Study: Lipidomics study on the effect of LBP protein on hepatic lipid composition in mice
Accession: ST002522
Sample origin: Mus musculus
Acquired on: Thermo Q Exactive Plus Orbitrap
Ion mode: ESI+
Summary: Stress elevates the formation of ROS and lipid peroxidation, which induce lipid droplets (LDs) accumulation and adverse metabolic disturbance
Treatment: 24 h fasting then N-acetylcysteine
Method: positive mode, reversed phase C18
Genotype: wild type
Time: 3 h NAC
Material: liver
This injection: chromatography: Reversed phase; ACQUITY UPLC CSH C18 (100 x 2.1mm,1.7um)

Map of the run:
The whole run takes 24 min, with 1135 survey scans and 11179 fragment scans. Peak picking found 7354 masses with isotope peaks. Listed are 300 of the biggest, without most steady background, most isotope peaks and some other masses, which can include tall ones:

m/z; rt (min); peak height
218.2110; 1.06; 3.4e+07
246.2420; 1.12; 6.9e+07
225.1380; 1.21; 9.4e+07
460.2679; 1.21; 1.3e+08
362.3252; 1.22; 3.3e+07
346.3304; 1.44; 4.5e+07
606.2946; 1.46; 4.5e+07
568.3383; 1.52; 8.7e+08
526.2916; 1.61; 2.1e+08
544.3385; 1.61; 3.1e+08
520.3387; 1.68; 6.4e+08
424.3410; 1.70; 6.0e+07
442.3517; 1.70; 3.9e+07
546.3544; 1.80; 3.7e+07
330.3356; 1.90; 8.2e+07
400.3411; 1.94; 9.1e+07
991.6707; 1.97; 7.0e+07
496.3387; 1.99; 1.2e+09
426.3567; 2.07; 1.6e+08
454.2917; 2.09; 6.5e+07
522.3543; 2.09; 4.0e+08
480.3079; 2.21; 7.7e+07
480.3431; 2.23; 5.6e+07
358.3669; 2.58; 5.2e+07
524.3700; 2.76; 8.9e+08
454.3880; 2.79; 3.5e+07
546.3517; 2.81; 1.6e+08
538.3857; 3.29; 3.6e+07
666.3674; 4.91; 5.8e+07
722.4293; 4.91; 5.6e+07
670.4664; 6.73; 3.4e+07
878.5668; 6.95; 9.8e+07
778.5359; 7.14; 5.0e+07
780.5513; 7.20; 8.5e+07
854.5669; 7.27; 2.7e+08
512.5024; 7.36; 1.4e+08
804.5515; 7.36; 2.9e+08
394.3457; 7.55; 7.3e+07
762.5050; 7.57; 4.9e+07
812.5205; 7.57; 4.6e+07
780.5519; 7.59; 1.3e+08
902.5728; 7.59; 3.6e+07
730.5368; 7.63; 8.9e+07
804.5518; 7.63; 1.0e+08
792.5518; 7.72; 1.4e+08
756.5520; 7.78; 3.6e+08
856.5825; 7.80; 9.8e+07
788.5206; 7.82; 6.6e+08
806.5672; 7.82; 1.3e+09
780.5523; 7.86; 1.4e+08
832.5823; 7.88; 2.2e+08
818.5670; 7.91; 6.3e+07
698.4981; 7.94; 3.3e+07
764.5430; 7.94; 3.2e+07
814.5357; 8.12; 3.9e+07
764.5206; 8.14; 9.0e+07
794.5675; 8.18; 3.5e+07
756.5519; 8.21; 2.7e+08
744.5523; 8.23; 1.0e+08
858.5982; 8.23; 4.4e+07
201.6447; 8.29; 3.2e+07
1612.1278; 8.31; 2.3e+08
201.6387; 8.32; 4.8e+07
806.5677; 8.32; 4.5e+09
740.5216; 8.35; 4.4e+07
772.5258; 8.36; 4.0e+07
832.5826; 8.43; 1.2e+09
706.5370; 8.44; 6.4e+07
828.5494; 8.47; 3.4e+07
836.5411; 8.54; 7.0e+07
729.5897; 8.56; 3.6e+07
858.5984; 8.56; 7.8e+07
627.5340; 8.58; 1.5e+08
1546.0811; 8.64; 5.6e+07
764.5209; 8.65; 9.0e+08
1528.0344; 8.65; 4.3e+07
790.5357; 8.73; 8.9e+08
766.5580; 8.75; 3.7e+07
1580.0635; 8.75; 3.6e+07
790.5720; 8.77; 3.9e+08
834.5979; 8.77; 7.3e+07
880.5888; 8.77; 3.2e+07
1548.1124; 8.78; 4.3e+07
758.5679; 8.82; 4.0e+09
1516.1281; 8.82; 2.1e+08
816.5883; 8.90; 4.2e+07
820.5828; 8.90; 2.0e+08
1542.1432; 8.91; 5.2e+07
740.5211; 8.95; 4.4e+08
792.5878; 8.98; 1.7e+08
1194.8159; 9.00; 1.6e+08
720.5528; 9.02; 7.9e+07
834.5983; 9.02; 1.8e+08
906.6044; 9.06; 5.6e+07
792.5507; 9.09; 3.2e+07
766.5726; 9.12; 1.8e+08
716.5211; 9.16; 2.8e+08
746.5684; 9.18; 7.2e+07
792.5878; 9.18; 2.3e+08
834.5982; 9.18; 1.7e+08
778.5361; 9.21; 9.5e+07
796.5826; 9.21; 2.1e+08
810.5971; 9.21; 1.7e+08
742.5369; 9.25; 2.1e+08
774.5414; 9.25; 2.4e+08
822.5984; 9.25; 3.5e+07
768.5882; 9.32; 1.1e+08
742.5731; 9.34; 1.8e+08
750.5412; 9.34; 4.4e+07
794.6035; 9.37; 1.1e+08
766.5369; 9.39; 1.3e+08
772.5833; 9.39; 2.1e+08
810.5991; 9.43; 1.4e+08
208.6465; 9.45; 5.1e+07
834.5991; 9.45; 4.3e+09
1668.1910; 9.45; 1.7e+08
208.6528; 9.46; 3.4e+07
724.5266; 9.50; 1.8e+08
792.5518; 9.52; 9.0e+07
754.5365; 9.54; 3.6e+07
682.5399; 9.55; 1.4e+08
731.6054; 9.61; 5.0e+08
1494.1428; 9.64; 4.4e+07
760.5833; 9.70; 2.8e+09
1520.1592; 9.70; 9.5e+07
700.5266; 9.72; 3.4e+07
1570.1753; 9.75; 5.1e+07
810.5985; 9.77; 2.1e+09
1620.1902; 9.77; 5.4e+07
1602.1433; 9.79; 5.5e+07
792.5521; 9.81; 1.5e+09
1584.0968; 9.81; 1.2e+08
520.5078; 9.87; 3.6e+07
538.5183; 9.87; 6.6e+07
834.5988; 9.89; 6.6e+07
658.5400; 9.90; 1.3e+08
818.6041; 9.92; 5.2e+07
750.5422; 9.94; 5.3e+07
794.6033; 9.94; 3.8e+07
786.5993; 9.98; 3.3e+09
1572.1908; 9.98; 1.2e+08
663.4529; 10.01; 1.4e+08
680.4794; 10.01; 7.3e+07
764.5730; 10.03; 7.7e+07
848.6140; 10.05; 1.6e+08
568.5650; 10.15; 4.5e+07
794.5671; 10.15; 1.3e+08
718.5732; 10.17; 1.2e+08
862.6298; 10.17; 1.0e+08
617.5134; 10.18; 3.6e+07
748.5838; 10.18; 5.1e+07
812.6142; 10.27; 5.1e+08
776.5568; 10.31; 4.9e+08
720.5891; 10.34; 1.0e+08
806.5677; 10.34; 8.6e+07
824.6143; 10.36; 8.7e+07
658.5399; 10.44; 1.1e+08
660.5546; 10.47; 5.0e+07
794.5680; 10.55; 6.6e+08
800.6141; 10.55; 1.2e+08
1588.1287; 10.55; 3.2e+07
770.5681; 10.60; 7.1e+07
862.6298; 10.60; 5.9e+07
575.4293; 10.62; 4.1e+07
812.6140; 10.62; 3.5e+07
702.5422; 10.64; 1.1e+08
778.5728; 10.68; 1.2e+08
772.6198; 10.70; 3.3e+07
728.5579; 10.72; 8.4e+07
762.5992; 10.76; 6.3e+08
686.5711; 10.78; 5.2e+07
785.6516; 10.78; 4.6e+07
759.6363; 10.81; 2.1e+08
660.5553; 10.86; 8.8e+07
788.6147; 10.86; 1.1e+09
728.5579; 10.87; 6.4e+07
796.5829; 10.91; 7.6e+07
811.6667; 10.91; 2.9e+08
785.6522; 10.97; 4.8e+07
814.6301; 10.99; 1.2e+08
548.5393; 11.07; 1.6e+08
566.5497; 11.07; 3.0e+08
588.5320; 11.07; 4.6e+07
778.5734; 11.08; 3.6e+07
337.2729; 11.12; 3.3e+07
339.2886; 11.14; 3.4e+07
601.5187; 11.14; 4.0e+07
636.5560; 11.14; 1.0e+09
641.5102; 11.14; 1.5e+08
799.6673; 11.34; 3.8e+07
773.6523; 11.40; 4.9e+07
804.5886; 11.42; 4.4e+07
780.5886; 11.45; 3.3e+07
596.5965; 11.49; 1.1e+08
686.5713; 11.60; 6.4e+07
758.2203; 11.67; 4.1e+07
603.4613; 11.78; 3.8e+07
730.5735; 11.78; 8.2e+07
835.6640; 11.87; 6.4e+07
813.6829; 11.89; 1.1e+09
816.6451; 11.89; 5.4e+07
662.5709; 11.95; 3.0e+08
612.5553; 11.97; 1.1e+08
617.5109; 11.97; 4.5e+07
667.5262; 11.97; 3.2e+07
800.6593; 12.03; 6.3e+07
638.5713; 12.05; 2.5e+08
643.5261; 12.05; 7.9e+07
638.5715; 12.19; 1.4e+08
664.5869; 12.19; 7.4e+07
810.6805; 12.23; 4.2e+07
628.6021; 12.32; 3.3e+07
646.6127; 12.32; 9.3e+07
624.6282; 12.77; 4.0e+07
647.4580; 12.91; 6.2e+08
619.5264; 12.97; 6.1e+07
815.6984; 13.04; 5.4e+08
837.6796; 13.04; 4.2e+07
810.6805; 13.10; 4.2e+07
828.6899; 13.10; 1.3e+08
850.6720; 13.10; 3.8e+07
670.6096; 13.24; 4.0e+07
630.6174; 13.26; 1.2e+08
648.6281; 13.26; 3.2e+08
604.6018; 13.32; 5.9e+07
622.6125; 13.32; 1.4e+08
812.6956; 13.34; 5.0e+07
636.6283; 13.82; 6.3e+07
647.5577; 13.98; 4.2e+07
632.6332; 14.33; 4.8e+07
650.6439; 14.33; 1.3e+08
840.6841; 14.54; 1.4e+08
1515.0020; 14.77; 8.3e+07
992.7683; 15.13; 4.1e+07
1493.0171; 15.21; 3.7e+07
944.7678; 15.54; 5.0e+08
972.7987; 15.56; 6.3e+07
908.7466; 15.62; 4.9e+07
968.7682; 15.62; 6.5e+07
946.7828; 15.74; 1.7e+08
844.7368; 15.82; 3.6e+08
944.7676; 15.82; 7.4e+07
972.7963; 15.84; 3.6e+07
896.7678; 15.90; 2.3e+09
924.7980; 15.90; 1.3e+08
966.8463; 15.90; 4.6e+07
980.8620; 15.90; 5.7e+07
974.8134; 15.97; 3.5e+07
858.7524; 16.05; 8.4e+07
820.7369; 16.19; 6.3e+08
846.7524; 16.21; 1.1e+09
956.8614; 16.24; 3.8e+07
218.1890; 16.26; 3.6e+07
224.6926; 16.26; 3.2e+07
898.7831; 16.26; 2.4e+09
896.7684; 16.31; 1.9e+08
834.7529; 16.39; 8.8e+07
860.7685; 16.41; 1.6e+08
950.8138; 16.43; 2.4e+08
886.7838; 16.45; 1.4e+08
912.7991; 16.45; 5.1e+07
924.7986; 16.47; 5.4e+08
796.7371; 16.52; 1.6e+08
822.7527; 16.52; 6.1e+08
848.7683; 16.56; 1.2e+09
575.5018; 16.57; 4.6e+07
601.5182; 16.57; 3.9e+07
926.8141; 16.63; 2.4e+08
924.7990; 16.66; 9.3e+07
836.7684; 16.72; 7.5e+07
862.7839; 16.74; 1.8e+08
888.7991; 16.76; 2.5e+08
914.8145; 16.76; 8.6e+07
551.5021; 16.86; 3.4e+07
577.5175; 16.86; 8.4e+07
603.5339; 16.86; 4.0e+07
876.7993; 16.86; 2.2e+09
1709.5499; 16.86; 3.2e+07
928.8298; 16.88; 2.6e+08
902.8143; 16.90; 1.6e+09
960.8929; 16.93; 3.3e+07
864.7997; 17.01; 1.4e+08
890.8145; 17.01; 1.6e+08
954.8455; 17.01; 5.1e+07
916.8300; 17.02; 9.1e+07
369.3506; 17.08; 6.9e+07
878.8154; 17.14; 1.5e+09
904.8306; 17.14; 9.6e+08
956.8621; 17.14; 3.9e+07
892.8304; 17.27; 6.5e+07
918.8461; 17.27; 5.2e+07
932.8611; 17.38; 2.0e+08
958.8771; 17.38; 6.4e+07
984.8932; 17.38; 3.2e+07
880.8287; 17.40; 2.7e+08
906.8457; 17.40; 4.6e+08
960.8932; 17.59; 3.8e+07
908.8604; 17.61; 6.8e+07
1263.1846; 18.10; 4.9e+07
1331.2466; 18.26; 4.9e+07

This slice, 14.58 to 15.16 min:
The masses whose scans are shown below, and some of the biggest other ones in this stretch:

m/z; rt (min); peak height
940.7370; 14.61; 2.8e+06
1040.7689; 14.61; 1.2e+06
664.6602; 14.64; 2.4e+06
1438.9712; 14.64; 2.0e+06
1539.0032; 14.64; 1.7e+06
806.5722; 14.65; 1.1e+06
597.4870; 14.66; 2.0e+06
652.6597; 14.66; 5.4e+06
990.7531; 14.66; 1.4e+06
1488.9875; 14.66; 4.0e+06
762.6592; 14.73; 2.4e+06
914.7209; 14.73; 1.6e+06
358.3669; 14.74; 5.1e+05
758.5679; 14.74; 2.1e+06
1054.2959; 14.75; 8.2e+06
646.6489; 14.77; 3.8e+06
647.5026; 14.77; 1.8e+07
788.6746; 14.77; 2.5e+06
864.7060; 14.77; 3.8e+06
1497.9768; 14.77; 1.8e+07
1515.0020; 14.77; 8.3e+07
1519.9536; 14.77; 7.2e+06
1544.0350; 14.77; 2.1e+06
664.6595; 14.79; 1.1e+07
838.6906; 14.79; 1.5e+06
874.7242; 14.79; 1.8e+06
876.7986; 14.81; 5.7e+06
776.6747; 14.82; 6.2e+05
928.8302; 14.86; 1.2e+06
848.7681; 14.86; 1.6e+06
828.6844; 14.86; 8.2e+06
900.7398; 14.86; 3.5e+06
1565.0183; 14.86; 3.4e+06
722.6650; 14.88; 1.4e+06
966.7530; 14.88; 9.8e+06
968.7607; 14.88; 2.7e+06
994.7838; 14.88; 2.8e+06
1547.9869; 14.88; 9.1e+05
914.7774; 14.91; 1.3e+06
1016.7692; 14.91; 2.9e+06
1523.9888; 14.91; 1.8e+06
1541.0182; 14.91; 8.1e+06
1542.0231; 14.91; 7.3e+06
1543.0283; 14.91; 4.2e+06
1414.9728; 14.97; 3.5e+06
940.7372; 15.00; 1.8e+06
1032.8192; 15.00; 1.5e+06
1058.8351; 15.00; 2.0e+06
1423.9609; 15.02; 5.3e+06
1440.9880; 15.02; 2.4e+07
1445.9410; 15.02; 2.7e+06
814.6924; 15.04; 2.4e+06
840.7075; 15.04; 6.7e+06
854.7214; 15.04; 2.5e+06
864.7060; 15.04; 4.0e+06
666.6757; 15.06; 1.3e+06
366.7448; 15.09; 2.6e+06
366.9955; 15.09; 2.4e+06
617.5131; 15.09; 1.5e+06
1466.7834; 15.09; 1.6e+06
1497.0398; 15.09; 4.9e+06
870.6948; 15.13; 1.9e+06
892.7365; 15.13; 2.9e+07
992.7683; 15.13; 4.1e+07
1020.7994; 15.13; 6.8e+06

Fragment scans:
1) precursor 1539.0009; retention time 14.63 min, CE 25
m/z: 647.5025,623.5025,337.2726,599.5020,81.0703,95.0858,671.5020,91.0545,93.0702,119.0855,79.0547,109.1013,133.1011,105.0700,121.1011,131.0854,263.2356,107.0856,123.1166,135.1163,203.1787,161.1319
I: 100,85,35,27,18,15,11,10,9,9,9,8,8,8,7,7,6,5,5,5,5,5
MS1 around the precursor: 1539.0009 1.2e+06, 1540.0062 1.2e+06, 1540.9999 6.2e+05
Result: Tentative composition C87H146NO17P2+. Much of the strong signal is not assigned to this ion.

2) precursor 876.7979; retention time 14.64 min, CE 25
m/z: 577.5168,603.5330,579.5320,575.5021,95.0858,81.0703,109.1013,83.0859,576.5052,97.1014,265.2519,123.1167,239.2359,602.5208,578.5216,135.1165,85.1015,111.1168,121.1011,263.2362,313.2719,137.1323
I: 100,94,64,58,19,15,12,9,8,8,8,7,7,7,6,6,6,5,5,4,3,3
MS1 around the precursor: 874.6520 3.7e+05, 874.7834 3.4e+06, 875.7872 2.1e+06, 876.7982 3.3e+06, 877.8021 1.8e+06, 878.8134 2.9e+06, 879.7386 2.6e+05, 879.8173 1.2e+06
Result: Lipid: TG 52:2 (C55H102O6, [M+NH4]+).
Annotated peaks: m/z 603.5330 C39H71O4+; m/z 575.5021 C37H67O4+; m/z 265.2519 C18H33O+; m/z 263.2362 C18H31O+; m/z 135.1165 C10H15+; m/z 123.1167 C9H15+; m/z 121.1011 C9H13+; m/z 111.1168 C8H15+; m/z 109.1013 C8H13+; m/z 97.1014 C7H13+; m/z 95.0858 C7H11+; m/z 85.1015 C6H13+; m/z 83.0859 C6H11+; m/z 81.0703 C6H9+

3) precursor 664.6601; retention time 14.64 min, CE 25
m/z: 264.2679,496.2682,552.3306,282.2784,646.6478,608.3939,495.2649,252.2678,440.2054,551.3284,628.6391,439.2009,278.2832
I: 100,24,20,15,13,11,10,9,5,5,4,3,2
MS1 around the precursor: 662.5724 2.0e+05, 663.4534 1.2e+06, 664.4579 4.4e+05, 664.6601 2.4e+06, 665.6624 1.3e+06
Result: ceramide; Cer 18:1;O2/25:0; C43H85NO3; [M+H]+.
Annotated peaks: m/z 628.6391 C43H82NO+ loss of 2 H2O; m/z 282.2784 C18H36NO+; m/z 264.2679 C18H34N+

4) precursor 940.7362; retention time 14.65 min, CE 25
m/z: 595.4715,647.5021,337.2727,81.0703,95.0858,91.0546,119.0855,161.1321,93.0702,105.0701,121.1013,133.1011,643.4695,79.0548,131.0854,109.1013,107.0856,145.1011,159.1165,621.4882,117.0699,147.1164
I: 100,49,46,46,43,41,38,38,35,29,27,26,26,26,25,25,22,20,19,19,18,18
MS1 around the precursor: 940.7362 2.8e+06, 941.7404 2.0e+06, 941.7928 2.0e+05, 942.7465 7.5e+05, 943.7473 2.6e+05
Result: Lipid: TG 58:12 (C61H94O6, [M+NH4]+).
Annotated peaks: m/z 647.5021 C43H67O4+; m/z 621.4882 C41H65O4+; m/z 595.4715 C39H63O4+; m/z 161.1321 C12H17+; m/z 159.1165 C12H15+; m/z 147.1164 C11H15+; m/z 145.1011 C11H13+; m/z 133.1011 C10H13+; m/z 131.0854 C10H11+; m/z 121.1013 C9H13+; m/z 119.0855 C9H11+; m/z 117.0699 C9H9+; m/z 109.1013 C8H13+; m/z 107.0856 C8H11+; m/z 105.0701 C8H9+; m/z 95.0858 C7H11+; m/z 93.0702 C7H9+; m/z 91.0546 C7H7+; m/z 81.0703 C6H9+; m/z 79.0548 C6H7+

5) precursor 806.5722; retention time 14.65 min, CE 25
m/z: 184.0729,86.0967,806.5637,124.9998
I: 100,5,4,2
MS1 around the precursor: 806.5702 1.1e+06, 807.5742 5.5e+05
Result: Lipid PC 38:6 (C46H80NO8P, [M+H]+); chains and positions are not fixed.
Annotated peaks: m/z 806.5637 precursor; m/z 184.0729 C5H15NO4P+; m/z 86.0967 C5H12N+

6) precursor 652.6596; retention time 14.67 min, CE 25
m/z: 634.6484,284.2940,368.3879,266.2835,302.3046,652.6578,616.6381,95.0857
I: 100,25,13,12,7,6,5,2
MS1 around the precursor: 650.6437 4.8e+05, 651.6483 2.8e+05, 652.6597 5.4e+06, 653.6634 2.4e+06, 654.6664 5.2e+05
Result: [M+H]+ of Cer 42:0;O2, C42H85NO3; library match, given at the level the spectrum supports. Only the total of carbons and double bonds is known.
Annotated peaks: m/z 652.6578 precursor; m/z 634.6484 C42H84NO2+ loss of H2O; m/z 616.6381 C42H82NO+ loss of 2 H2O; m/z 368.3879 C24H50NO+; m/z 302.3046 C18H40NO2+; m/z 284.2940 C18H38NO+; m/z 266.2835 C18H36N+; m/z 95.0857 C7H11+

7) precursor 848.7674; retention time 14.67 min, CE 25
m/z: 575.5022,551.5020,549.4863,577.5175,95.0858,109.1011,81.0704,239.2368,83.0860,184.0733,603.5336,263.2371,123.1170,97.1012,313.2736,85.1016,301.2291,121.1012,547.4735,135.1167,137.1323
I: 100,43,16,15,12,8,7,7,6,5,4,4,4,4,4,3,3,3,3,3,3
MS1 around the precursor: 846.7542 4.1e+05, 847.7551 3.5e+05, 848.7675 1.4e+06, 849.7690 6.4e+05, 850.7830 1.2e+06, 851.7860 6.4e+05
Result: Level 3: TG 50:2 | C53H98O6 | [M+NH4]+. Only the total of carbons and double bonds is known.
Annotated peaks: m/z 603.5336 C39H71O4+; m/z 577.5175 C37H69O4+; m/z 575.5022 C37H67O4+; m/z 551.5020 C35H67O4+; m/z 549.4863 C35H65O4+; m/z 263.2371 C18H31O+; m/z 239.2368 C16H31O+; m/z 123.1170 C9H15+; m/z 109.1011 C8H13+; m/z 97.1012 C7H13+; m/z 95.0858 C7H11+; m/z 83.0860 C6H11+; m/z 81.0704 C6H9+

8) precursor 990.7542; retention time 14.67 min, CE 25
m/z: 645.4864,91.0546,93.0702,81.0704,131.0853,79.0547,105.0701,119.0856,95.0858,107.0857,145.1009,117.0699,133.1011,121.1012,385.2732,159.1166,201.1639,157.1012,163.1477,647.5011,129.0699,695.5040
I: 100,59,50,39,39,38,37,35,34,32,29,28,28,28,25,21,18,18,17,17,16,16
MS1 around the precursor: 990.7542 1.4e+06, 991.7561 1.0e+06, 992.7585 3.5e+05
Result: Ion formula C65H100NO6+; adduct and structure open.
Annotated peaks: m/z 695.5040 C47H67O4+; m/z 645.4864 C43H65O4+; m/z 385.2732 C25H37O3+; m/z 201.1639 C15H21+; m/z 163.1477 C12H19+; m/z 159.1166 C12H15+; m/z 157.1012 C12H13+; m/z 145.1009 C11H13+; m/z 133.1011 C10H13+; m/z 131.0853 C10H11+; m/z 129.0699 C10H9+; m/z 121.1012 C9H13+; m/z 119.0856 C9H11+; m/z 117.0699 C9H9+; m/z 107.0857 C8H11+; m/z 105.0701 C8H9+; m/z 95.0858 C7H11+; m/z 93.0702 C7H9+; m/z 91.0546 C7H7+; m/z 81.0704 C6H9+; m/z 79.0547 C6H7+

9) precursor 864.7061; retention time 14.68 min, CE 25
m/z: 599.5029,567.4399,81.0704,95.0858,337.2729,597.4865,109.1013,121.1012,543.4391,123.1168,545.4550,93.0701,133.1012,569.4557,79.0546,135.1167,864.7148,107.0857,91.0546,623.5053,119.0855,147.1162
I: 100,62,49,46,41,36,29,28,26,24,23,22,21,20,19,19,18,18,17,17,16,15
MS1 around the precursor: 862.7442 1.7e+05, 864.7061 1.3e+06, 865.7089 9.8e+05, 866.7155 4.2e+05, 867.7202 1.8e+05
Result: Lipid: TG 52:8 (C55H90O6, [M+NH4]+).
Annotated peaks: m/z 864.7148 precursor; m/z 623.5053 C41H67O4+; m/z 599.5029 C39H67O4+; m/z 597.4865 C39H65O4+; m/z 569.4557 C37H61O4+; m/z 567.4399 C37H59O4+; m/z 545.4550 C35H61O4+; m/z 337.2729 C21H37O3+; m/z 147.1162 C11H15+; m/z 135.1167 C10H15+; m/z 133.1012 C10H13+; m/z 123.1168 C9H15+; m/z 121.1012 C9H13+; m/z 119.0855 C9H11+; m/z 109.1013 C8H13+; m/z 107.0857 C8H11+; m/z 95.0858 C7H11+; m/z 93.0701 C7H9+; m/z 91.0546 C7H7+; m/z 81.0704 C6H9+; m/z 79.0546 C6H7+

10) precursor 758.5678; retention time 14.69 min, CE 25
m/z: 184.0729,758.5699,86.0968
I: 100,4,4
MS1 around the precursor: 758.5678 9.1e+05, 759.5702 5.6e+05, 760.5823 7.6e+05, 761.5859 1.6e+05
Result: Lipid PC 34:2 (C42H80NO8P, [M+H]+); chains and positions are not fixed.
Annotated peaks: m/z 758.5699 precursor; m/z 184.0729 C5H15NO4P+

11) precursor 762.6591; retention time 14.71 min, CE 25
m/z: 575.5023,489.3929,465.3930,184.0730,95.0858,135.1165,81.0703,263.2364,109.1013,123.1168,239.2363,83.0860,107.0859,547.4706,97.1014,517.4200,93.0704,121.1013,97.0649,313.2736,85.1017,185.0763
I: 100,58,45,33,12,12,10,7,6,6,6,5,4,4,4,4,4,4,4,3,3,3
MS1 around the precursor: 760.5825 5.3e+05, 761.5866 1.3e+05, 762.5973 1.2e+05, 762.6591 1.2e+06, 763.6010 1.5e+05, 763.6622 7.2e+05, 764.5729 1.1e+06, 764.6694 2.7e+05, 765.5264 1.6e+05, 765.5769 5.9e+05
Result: triacylglycerol; TG 44:3; C47H84O6; [M+NH4]+.
Annotated peaks: m/z 575.5023 C37H67O4+ loss of C10H21NO2; m/z 547.4706 C35H63O4+; m/z 489.3929 C31H53O4+; m/z 465.3930 C29H53O4+; m/z 263.2364 C18H31O+; m/z 239.2363 C16H31O+; m/z 135.1165 C10H15+; m/z 123.1168 C9H15+; m/z 109.1013 C8H13+; m/z 107.0859 C8H11+; m/z 97.1014 C7H13+; m/z 95.0858 C7H11+; m/z 83.0860 C6H11+; m/z 81.0703 C6H9+

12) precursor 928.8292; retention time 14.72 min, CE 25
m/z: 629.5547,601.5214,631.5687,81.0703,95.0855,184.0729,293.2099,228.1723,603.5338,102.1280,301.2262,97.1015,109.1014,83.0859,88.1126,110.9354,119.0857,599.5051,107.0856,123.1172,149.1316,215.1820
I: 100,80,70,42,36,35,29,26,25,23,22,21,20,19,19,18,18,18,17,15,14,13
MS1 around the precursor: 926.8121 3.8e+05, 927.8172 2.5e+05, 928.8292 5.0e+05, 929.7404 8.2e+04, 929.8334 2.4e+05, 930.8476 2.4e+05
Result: Formula only (level 4): ion C59H110NO6+; adduct uncertain.
Annotated peaks: m/z 631.5687 C41H75O4+; m/z 603.5338 C39H71O4+; m/z 601.5214 C39H69O4+; m/z 599.5051 C39H67O4+; m/z 123.1172 C9H15+; m/z 119.0857 C9H11+; m/z 109.1014 C8H13+; m/z 107.0856 C8H11+; m/z 102.1280 C6H16N+; m/z 97.1015 C7H13+; m/z 95.0855 C7H11+; m/z 88.1126 C5H14N+; m/z 83.0859 C6H11+; m/z 81.0703 C6H9+

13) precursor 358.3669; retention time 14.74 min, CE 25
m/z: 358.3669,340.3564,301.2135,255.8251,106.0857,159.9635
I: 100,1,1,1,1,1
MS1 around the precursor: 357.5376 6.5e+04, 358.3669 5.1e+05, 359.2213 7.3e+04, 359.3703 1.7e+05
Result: Ion formula C22H48NO2+; adduct and structure open.

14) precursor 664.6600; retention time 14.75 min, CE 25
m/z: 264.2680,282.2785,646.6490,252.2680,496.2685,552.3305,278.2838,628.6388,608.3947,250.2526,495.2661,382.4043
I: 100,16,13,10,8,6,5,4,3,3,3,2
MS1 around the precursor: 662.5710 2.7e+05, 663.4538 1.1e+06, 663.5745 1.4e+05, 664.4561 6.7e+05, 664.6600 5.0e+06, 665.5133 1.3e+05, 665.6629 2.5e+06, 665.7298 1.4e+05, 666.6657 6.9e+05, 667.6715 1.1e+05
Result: ceramide; Cer 18:1;O2/25:0; C43H85NO3; [M+H]+.
Annotated peaks: m/z 646.6490 C43H84NO2+ loss of H2O; m/z 628.6388 C43H82NO+ loss of 2 H2O; m/z 282.2785 C18H36NO+; m/z 278.2838 C19H36N+; m/z 264.2680 C18H34N+; m/z 252.2680 C17H34N+

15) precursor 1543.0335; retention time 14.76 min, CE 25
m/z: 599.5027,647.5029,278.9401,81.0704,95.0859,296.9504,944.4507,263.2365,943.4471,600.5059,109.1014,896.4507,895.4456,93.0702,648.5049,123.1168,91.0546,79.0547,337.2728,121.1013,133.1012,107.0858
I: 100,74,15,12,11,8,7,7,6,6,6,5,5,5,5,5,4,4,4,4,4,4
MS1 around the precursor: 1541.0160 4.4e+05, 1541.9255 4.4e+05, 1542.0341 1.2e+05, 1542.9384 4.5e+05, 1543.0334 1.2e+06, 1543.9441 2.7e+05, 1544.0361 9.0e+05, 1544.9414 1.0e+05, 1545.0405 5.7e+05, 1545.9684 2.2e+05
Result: Tentative composition C87H150NO17P2+. Much of the strong signal is not assigned to this ion.

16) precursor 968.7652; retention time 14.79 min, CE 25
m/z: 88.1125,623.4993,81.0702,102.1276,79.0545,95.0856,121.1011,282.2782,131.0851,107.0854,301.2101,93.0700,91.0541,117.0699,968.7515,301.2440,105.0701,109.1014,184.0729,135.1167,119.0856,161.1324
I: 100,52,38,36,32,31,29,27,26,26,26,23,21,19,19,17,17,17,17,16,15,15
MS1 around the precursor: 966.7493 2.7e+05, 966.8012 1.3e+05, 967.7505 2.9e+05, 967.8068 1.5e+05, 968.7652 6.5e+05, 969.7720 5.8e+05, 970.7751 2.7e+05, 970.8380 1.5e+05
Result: Ion formula C63H102NO6+; adduct and structure open.
Annotated peaks: m/z 161.1324 C12H17+; m/z 135.1167 C10H15+; m/z 131.0851 C10H11+; m/z 121.1011 C9H13+; m/z 119.0856 C9H11+; m/z 117.0699 C9H9+; m/z 109.1014 C8H13+; m/z 107.0854 C8H11+; m/z 105.0701 C8H9+; m/z 95.0856 C7H11+; m/z 93.0700 C7H9+; m/z 91.0541 C7H7+; m/z 81.0702 C6H9+; m/z 79.0545 C6H7+

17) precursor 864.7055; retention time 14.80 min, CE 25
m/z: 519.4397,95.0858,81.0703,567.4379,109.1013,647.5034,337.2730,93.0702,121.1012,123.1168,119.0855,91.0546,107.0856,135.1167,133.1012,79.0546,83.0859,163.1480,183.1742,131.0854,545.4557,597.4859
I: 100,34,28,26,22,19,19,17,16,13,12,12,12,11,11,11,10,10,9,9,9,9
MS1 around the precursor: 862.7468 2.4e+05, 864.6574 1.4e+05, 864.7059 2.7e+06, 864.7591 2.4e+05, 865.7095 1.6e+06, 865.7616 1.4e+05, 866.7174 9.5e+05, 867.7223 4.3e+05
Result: triacylglycerol; TG 52:8; C55H90O6; [M+NH4]+.
Annotated peaks: m/z 647.5034 C43H67O4+; m/z 545.4557 C35H61O4+; m/z 519.4397 C33H59O4+; m/z 337.2730 C21H37O3+; m/z 183.1742 C12H23O+; m/z 163.1480 C12H19+; m/z 135.1167 C10H15+; m/z 133.1012 C10H13+; m/z 131.0854 C10H11+; m/z 123.1168 C9H15+; m/z 121.1012 C9H13+; m/z 119.0855 C9H11+; m/z 109.1013 C8H13+; m/z 107.0856 C8H11+; m/z 95.0858 C7H11+; m/z 93.0702 C7H9+; m/z 91.0546 C7H7+; m/z 83.0859 C6H11+; m/z 81.0703 C6H9+; m/z 79.0546 C6H7+

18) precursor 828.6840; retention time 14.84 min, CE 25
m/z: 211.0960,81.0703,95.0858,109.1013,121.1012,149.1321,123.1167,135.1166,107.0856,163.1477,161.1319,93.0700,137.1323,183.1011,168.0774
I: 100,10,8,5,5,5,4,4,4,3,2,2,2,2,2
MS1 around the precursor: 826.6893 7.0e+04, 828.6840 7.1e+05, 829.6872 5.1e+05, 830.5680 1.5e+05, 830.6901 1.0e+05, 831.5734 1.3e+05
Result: Tentative composition C55H90NO4+.
Annotated peaks: m/z 211.0960 C11H15O4+; m/z 149.1321 C11H17+; m/z 123.1167 C9H15+; m/z 121.1012 C9H13+; m/z 109.1013 C8H13+; m/z 95.0858 C7H11+; m/z 81.0703 C6H9+

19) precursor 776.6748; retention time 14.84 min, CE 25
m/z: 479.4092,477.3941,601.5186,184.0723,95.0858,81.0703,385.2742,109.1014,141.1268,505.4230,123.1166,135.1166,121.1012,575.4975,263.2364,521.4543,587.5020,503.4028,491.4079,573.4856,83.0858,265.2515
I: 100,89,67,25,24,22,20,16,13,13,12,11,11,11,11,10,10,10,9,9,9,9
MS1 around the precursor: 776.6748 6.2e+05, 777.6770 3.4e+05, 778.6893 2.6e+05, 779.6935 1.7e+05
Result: Lipid: TG 45:3 (C48H86O6, [M+NH4]+).
Annotated peaks: m/z 601.5186 C39H69O4+ loss of C9H21NO2; m/z 587.5020 C38H67O4+ loss of C10H23NO2; m/z 479.4092 C30H55O4+; m/z 477.3941 C30H53O4+; m/z 385.2742 C25H37O3+; m/z 263.2364 C18H31O+; m/z 141.1268 C9H17O+; m/z 135.1166 C10H15+; m/z 123.1166 C9H15+; m/z 121.1012 C9H13+; m/z 109.1014 C8H13+; m/z 95.0858 C7H11+; m/z 83.0858 C6H11+; m/z 81.0703 C6H9+

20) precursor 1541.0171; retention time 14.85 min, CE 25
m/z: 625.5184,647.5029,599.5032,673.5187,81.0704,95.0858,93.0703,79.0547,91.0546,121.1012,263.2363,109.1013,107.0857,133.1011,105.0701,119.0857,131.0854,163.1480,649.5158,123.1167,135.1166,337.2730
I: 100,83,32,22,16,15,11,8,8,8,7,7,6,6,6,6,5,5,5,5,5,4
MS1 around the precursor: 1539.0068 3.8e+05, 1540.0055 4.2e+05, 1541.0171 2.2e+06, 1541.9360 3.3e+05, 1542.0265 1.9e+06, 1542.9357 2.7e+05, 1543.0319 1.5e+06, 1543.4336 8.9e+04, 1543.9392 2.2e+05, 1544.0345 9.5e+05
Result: Tentative composition C87H148NO17P2+. Much of the strong signal is not assigned to this ion.

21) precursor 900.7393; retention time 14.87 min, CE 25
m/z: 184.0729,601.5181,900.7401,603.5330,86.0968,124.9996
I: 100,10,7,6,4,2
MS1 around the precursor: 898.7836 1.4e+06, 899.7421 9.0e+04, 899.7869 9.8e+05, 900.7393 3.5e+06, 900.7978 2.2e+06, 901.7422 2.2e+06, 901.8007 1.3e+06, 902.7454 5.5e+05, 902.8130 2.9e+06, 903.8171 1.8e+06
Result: phosphatidylcholine; PC 44:1; C52H102NO8P; [M+H]+. Only the total of carbons and double bonds is known.
Annotated peaks: m/z 900.7401 precursor; m/z 603.5330 C39H71O4+; m/z 184.0729 C5H15NO4P+

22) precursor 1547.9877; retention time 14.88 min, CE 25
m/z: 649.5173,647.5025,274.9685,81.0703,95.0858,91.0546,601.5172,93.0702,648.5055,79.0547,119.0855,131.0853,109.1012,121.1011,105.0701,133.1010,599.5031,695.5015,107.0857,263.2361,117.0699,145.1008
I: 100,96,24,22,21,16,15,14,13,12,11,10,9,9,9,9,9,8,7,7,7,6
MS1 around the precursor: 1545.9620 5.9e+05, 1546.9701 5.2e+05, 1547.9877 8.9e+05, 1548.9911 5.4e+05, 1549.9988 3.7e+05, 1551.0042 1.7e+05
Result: Tentative composition C89H145O17P2+. This ion alone may not settle the call. Much of the strong signal is not assigned to this ion.

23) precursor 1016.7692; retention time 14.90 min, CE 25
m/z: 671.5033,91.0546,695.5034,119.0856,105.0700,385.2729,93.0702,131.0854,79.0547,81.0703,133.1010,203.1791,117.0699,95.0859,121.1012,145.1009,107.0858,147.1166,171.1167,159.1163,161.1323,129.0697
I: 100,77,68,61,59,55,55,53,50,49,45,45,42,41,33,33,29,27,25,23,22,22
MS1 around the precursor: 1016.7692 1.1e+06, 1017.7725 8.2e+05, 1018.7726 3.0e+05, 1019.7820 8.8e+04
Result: Likely formula C67H98O6 ([M+NH4]+, ion C67H102NO6+). Likely class: Glycerolipids.
Annotated peaks: m/z 695.5034 C47H67O4+; m/z 671.5033 C45H67O4+; m/z 385.2729 C25H37O3+; m/z 203.1791 C15H23+; m/z 171.1167 C13H15+; m/z 161.1323 C12H17+; m/z 159.1163 C12H15+; m/z 147.1166 C11H15+; m/z 145.1009 C11H13+; m/z 133.1010 C10H13+; m/z 131.0854 C10H11+; m/z 129.0697 C10H9+; m/z 121.1012 C9H13+; m/z 119.0856 C9H11+; m/z 117.0699 C9H9+; m/z 107.0858 C8H11+; m/z 105.0700 C8H9+; m/z 95.0859 C7H11+; m/z 93.0702 C7H9+; m/z 91.0546 C7H7+; m/z 81.0703 C6H9+; m/z 79.0547 C6H7+

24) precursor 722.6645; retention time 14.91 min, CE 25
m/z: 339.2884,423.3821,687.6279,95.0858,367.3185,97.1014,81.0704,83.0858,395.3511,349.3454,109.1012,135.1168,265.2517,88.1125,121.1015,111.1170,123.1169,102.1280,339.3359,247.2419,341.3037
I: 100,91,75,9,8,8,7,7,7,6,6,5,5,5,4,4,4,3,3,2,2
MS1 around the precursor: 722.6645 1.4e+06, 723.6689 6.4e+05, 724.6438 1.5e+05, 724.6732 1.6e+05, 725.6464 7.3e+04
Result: Lipid: DG 18:1_24:1 (C45H84O5, [M+NH4]+).
Annotated peaks: m/z 687.6279 C45H83O4+ loss of H2O + NH3; m/z 423.3821 C27H51O3+; m/z 395.3511 C25H47O3+; m/z 135.1168 C10H15+; m/z 121.1015 C9H13+; m/z 109.1012 C8H13+; m/z 97.1014 C7H13+; m/z 95.0858 C7H11+; m/z 88.1125 C5H14N+; m/z 83.0858 C6H11+; m/z 81.0704 C6H9+

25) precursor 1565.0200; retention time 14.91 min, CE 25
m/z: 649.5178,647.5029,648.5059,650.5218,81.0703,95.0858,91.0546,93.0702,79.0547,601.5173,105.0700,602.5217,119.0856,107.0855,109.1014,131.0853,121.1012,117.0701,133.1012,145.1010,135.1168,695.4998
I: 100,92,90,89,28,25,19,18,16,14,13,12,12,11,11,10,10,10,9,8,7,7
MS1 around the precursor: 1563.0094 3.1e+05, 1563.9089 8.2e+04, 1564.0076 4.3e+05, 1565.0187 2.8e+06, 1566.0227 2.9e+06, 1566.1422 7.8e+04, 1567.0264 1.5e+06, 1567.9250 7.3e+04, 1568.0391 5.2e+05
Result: Tentative composition C89H148NO17P2+. Much of the strong signal is not assigned to this ion.

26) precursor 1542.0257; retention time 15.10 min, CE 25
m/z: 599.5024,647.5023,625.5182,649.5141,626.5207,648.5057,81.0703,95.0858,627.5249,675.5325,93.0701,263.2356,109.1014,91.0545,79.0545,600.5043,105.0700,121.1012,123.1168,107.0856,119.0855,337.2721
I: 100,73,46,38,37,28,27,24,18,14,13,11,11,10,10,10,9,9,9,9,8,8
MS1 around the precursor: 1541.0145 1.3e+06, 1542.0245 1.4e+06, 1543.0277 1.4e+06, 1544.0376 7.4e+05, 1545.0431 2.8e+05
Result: Tentative composition C87H148NO17P2+. The selected precursor is its M+1 isotope peak.

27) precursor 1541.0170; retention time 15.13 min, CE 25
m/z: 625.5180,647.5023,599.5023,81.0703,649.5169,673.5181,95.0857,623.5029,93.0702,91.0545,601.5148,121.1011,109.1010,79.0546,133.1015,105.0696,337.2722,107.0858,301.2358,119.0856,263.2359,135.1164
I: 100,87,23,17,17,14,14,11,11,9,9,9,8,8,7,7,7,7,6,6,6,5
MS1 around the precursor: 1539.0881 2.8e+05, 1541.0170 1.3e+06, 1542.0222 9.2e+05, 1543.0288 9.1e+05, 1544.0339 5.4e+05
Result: Tentative composition C87H148NO17P2+. Much of the strong signal is not assigned to this ion.

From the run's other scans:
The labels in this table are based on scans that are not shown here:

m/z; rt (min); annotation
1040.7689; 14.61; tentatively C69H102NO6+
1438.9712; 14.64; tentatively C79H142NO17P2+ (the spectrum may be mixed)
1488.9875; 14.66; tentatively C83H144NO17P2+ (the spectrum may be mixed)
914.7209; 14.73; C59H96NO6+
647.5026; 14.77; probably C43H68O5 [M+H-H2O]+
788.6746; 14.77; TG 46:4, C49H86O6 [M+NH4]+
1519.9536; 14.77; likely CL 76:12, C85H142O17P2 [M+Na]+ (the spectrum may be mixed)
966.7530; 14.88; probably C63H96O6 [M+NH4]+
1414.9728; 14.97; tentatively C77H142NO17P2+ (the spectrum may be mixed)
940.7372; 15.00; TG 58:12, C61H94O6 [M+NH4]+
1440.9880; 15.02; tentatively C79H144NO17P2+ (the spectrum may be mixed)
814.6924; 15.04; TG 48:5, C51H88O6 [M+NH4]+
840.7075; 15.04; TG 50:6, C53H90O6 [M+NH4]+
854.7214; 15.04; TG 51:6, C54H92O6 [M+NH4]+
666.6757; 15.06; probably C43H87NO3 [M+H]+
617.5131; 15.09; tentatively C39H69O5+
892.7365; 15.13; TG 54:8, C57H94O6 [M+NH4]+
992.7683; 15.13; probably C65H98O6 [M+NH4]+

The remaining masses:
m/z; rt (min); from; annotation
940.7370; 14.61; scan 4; TG 58:12, C61H94O6 [M+NH4]+
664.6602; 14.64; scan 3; Cer 18:1;O2/25:0, C43H85NO3 [M+H]+
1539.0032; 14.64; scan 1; tentatively C87H146NO17P2+ (the spectrum may be mixed)
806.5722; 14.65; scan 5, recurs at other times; PC 38:6, C46H80NO8P [M+H]+ (perhaps background, or a peak's tail)
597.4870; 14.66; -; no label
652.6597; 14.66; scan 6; putatively Cer 42:0;O2, C42H85NO3 [M+H]+
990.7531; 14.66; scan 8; C65H100NO6+
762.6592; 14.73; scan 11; TG 44:3, C47H84O6 [M+NH4]+
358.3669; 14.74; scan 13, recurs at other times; probably C22H48NO2+ (perhaps background, or a peak's tail)
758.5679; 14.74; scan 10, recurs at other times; PC 34:2, C42H80NO8P [M+H]+ (perhaps background, or a peak's tail)
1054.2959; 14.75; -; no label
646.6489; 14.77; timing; probably [M+H-H2O]+ of the molecule that gives 664.6595 (Cer 18:1;O2/25:0)
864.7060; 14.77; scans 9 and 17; TG 52:8, C55H90O6 [M+NH4]+
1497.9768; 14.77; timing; probably [M+H]+ of the molecule that gives 1519.9536 (likely CL 76:12)
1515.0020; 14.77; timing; probably [M+NH4]+ of the molecule that gives 1519.9536 (likely CL 76:12)
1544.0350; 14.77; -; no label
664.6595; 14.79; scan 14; Cer 18:1;O2/25:0, C43H85NO3 [M+H]+
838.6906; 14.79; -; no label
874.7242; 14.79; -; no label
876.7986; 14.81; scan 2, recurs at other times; TG 52:2, C55H102O6 [M+NH4]+ (perhaps background, or a peak's tail)
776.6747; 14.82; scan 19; TG 45:3, C48H86O6 [M+NH4]+
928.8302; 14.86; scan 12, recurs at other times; C59H110NO6+ (perhaps background, or a peak's tail)
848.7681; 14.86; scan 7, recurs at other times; TG 50:2, C53H98O6 [M+NH4]+ (perhaps background, or a peak's tail)
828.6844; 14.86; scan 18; tentatively C55H90NO4+
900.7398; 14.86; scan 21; PC 44:1, C52H102NO8P [M+H]+
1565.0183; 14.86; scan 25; tentatively C89H148NO17P2+ (the spectrum may be mixed)
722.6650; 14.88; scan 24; DG 18:1_24:1, C45H84O5 [M+NH4]+
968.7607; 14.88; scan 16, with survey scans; probably an isotope peak of 966.7530, and not the ion that its scan alone suggests
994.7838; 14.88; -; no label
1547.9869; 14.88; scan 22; tentatively C89H145O17P2+ (the spectrum may be mixed)
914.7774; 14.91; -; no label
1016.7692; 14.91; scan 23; probably C67H98O6 [M+NH4]+
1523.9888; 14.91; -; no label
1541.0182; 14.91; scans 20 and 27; tentatively C87H148NO17P2+ (the spectrum may be mixed)
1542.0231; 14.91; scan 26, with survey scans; probably an isotope peak of 1541.0182
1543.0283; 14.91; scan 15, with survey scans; probably an isotope peak of 1541.0182, and not the ion that its scan alone suggests
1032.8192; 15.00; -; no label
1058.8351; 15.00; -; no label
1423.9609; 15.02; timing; probably [M+H]+ of the molecule that gives 1440.9880 (tentatively C79H140O17P2)
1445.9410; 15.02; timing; probably [M+Na]+ of the molecule that gives 1440.9880 (tentatively C79H140O17P2)
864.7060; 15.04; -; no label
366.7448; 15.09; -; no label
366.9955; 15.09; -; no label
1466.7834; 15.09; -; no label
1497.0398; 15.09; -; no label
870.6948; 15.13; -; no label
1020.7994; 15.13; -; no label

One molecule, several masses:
- At 14.77 min, 3 masses probably come from one molecule, likely CL 76:12 (C85H142O17P2): 1519.9536 [M+Na]+, 1497.9768 [M+H]+ and 1515.0020 [M+NH4]+.
- At 14.79 min, 2 masses probably come from one molecule, Cer 18:1;O2/25:0 (C43H85NO3): 664.6595 [M+H]+ and 646.6489 [M+H-H2O]+.
- At 15.02 min, 3 masses probably come from one molecule, C79H140O17P2: 1440.9880 [M+NH4]+, 1423.9609 [M+H]+ and 1445.9410 [M+Na]+.